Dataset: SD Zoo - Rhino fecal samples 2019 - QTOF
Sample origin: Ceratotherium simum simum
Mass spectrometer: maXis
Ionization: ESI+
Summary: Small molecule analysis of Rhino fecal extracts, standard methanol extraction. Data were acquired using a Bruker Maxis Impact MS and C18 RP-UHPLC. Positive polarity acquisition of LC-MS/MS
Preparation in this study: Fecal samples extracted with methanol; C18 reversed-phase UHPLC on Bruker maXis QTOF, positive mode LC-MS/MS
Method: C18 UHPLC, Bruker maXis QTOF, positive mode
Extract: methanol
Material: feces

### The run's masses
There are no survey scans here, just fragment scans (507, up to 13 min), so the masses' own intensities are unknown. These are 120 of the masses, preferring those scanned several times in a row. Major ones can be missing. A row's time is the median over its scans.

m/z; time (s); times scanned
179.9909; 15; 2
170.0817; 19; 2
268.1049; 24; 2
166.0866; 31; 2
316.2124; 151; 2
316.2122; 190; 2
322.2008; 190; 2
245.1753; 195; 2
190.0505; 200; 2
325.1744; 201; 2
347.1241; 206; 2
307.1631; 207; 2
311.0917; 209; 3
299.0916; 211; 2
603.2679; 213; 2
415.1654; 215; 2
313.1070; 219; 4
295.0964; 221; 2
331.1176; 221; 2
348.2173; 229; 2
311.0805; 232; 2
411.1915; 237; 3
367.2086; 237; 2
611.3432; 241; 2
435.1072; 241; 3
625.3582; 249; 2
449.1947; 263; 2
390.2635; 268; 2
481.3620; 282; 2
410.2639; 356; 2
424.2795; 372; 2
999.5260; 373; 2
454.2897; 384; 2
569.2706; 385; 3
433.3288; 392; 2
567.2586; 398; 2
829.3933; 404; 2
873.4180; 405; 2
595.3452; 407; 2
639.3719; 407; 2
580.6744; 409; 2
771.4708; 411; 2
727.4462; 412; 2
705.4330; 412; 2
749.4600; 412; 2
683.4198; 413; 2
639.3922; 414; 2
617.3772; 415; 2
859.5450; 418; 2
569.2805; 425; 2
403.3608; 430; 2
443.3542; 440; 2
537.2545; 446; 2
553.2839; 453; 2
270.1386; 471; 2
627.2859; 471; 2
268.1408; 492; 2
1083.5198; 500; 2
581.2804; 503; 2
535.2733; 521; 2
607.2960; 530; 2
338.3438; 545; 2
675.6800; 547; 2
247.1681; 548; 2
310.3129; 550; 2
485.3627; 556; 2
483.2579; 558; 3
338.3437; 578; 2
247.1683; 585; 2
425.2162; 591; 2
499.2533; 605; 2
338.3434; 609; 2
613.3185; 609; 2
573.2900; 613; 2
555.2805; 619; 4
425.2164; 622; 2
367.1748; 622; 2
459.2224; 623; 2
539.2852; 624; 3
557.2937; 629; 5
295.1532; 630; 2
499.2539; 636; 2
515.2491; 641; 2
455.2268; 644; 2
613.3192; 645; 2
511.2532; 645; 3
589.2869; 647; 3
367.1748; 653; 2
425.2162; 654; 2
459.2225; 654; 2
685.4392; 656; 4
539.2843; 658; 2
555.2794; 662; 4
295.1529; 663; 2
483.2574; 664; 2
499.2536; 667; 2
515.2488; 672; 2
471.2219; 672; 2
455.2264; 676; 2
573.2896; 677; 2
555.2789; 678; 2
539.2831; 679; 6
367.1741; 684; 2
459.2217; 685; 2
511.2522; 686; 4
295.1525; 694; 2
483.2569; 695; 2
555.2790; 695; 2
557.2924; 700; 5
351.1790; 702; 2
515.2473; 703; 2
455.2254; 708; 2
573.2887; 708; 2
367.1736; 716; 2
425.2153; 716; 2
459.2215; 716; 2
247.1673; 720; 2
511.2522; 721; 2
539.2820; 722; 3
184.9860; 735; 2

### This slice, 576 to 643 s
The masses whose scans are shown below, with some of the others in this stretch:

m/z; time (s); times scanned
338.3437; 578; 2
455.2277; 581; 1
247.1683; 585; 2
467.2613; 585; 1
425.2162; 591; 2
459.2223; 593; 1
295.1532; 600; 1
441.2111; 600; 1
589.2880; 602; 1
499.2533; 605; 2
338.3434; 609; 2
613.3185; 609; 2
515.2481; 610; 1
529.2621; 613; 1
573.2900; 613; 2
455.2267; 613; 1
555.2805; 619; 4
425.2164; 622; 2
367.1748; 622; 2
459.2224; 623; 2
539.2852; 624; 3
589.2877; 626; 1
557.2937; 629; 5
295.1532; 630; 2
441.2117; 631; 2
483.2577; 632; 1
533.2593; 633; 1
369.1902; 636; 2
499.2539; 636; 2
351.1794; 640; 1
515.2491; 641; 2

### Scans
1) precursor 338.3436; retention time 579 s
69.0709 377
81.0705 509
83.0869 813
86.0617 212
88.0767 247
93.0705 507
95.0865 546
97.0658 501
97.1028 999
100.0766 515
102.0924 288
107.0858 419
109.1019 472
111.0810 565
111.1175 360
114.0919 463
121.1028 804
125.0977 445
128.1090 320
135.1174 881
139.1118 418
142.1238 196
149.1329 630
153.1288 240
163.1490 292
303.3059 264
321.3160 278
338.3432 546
Neutral losses: NH3 to 321.3160, H2O + NH3 to 303.3059. Ion C22H44NO+, likely [M+H]+ of C22H43NO; structure open. (p = 0.96) Class: Fatty Acyls.

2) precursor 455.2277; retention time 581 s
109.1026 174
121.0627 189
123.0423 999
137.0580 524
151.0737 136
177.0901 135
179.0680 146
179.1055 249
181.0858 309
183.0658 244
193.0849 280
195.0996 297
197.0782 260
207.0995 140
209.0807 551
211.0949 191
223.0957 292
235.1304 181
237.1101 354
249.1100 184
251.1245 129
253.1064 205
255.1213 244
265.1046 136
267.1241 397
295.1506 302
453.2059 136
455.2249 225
Ion C21H36NaO9+, likely [M+Na]+ of C21H36O9; structure open. A better scan would help confirm this. (p = 0.72)

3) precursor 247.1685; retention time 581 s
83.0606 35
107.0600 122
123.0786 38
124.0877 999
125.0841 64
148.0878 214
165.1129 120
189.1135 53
Fragments: 189.1135 C10H13N4+, 165.1129 C8H13N4+, 148.0878 C8H10N3+, 125.0841 C5H9N4+, 124.0877 C6H10N3+, 107.0600 C6H7N2+. Ion formula probably C12H19N6+. (p = 0.74)

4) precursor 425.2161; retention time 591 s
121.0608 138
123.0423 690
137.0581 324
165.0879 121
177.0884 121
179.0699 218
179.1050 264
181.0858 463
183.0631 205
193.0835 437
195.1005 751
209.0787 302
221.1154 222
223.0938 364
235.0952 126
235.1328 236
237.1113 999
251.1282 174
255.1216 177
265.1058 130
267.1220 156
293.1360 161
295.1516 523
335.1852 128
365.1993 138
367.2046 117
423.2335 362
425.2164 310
Ion C20H34NaO8+, likely [M+Na]+ of C20H34O8; structure open. (p = 0.88)

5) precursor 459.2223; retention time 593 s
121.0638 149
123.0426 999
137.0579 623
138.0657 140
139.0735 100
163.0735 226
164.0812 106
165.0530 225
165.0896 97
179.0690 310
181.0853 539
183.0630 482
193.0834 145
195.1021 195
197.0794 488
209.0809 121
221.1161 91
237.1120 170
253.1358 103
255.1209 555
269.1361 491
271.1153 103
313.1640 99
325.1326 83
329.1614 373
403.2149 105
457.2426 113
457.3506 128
Ion formula probably C20H36NaO10+. Another ion of the same compound would help confirm this. (p = 0.58)

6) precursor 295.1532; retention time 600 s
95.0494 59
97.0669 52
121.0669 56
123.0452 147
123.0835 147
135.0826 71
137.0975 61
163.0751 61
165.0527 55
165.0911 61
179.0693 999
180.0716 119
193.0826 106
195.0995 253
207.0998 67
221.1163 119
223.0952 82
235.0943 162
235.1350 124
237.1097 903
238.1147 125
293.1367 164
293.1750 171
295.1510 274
Ion formula probably C14H24NaO5+. (p = 0.80).
Structure candidates for C14H24O5 [M+Na]+, most likely first:
- 0.16 1,2-bis[(4S)-2,2-dimethyl-1,3-dioxolan-4-yl]but-3-en-2-ol, C=CC(O)(CC1COC(C)(C)O1)C1COC(C)(C)O1
- 0.84 other

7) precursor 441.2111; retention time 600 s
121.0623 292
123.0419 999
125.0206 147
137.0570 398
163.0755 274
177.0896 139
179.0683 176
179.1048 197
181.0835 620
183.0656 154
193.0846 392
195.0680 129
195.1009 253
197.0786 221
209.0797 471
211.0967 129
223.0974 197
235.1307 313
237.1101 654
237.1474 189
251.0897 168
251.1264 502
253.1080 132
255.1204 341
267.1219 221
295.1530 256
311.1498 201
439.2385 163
Neutral losses: C6H10O4 to 295.1530. Ion C20H34NaO9+, likely [M+Na]+ of C20H34O9; structure open. A better scan would help confirm this. (p = 0.74)

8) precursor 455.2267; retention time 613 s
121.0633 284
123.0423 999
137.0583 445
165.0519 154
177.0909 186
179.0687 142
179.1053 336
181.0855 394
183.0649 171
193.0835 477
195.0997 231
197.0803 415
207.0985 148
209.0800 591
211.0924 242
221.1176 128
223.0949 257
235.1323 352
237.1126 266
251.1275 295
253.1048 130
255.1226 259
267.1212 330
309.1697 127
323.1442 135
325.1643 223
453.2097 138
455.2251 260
Neutral losses: C6H10O4 to 309.1697. Ion formula probably C21H36NaO9+. A better scan would help confirm this. (p = 0.77)

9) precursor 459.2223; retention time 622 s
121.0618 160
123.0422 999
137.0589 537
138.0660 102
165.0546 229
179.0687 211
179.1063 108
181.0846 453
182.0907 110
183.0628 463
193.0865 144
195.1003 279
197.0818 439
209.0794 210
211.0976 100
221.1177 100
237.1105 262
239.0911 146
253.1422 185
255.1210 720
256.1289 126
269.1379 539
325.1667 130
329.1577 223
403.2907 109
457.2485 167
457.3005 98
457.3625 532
Reads as magnesium adduct ion (MgC16H38N3O8Cl+). (p = 0.85)

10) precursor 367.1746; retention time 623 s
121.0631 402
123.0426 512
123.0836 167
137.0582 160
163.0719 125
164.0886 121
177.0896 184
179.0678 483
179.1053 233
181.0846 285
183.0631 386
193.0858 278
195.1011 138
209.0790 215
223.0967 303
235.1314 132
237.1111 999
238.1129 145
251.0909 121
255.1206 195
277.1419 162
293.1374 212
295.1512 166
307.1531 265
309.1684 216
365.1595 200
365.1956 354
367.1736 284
Neutral losses: C2H4O2 to 307.1531, C5H8O4 to 235.1314. Ion C17H28NaO7+, likely [M+Na]+ of C17H28O7; structure open. A better scan would help confirm this. (p = 0.74)

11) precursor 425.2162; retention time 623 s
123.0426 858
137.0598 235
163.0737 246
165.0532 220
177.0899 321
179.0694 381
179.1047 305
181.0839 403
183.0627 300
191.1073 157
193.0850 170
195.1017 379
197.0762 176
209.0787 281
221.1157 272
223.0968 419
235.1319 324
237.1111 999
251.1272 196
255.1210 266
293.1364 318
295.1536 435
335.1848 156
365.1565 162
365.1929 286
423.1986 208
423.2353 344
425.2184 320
Neutral losses: C2H4O2 to 365.1929. Fragments: 293.1364 C14H22NaO5+, 183.0627 C7H12NaO4+, 179.1047 C9H16NaO2+. Ion C20H34NaO8+, likely [M+Na]+ of C20H34O8; structure open. (p = 0.89)

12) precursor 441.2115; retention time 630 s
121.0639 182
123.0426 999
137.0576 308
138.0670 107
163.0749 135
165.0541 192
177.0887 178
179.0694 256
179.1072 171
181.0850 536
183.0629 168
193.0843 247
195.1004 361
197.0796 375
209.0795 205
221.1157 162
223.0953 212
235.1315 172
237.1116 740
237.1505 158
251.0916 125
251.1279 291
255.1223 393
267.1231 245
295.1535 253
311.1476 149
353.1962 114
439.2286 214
Neutral losses: C6H10O4 to 295.1535. Ion formula probably C20H34NaO9+. A better scan would help confirm this. (p = 0.76)

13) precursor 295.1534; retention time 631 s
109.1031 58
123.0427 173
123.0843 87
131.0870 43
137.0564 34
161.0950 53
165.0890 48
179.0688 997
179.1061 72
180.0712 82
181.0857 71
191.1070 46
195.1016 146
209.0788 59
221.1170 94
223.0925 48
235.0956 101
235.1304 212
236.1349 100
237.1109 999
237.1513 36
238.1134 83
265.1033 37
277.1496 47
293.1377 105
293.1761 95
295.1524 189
Neutral losses: C2H4O2 to 235.1304. Ion formula probably C14H24NaO5+. (p = 0.80).
Structure candidates for C14H24O5 [M+Na]+, most likely first:
- 0.16 1,2-bis[(4S)-2,2-dimethyl-1,3-dioxolan-4-yl]but-3-en-2-ol, C=CC(O)(CC1COC(C)(C)O1)C1COC(C)(C)O1
- 0.84 other

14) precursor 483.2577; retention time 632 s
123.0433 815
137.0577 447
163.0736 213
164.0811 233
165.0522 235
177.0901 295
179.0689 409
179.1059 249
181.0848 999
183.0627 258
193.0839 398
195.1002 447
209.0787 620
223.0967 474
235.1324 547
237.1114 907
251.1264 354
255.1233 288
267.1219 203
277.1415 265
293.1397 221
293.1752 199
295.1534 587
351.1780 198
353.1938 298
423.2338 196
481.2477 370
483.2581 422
Neutral losses: C2H4O2 to 423.2338. Ion formula probably C23H40NaO9+. A better scan would help confirm this. (p = 0.60)

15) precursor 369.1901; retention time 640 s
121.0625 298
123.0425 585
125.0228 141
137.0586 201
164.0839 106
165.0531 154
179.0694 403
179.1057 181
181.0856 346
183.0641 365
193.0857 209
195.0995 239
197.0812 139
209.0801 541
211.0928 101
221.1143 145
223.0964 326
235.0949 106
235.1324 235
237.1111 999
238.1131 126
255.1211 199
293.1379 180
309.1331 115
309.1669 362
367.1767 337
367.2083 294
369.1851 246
Neutral losses: C2H4O2 to 309.1669. Ion formula probably C19H29O7+. A better scan would help confirm this. (p = 0.53).
Structure candidates for C19H28O7 [M+H]+, most likely first:
- 0.17 CC1CCC2C(C)C(OC(=O)CCC=O)OC3OC4(C)CCC1C32OO4
- 0.08 CC1CCC2C(C)C(OC(=O)CCC(=O)O)OC3OC4(C)CCC1C32O4
- 0.03 CC1C(OC(=O)CCC=O)OC2OC3(C)CCC4(C)CCCC1C24OO3
- 0.03 CC1CCC2C(C)C(OC(=O)CC(=O)O)OC3OC4(C)CCC1C32CO4
- 0.69 other

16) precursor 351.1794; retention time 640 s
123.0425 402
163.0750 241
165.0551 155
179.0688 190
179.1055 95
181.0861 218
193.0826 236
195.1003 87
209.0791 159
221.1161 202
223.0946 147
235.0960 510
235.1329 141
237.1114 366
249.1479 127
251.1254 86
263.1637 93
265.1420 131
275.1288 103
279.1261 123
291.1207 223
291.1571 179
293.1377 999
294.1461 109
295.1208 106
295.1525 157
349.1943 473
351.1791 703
Neutral losses: C2H4O2 to 291.1571. Assigned ions: 291.1207 C14H20NaO5+, 235.0960 C11H16NaO4+, 193.0826 C9H14NaO3+. Ion C17H28NaO6+, likely [M+Na]+ of C17H28O6; structure open. (p = 0.81)

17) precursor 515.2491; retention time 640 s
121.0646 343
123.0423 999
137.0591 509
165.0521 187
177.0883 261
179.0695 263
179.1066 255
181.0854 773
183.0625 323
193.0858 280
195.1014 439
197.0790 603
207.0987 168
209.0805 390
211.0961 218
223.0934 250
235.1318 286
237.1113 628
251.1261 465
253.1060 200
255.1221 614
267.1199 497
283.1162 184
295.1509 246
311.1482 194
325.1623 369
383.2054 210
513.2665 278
Neutral losses: C5H8O4 to 383.2054. Ion formula probably C23H40NaO11+. A better scan would help confirm this. (p = 0.65)

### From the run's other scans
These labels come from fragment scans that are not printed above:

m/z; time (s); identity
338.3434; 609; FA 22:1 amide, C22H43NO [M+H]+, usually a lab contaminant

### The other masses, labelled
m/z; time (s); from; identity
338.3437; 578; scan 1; probably C22H43NO [M+H]+
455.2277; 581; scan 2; probably C21H36O9 [M+Na]+
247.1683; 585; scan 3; tentatively C12H19N6+
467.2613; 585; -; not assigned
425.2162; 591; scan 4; probably C20H34O8 [M+Na]+
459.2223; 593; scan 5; tentatively C20H36NaO10+
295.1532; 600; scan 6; tentatively C14H24NaO5+
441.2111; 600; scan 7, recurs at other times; probably C20H34O9 [M+Na]+ (perhaps background, or a peak's tail)
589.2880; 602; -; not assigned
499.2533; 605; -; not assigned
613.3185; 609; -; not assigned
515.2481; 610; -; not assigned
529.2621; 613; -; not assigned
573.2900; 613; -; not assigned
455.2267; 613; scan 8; tentatively C21H36NaO9+
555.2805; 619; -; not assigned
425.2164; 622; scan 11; probably C20H34O8 [M+Na]+
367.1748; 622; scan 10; probably C17H28O7 [M+Na]+
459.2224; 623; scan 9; probably a magnesium adduct ion
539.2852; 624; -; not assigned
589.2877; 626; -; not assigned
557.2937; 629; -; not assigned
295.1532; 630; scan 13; tentatively C14H24NaO5+
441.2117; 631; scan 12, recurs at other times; tentatively C20H34NaO9+ (perhaps background, or a peak's tail)
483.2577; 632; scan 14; tentatively C23H40NaO9+
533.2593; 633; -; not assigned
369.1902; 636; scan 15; tentatively C19H29O7+
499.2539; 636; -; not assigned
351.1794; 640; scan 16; probably C17H28O6 [M+Na]+
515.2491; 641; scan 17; tentatively C23H40NaO11+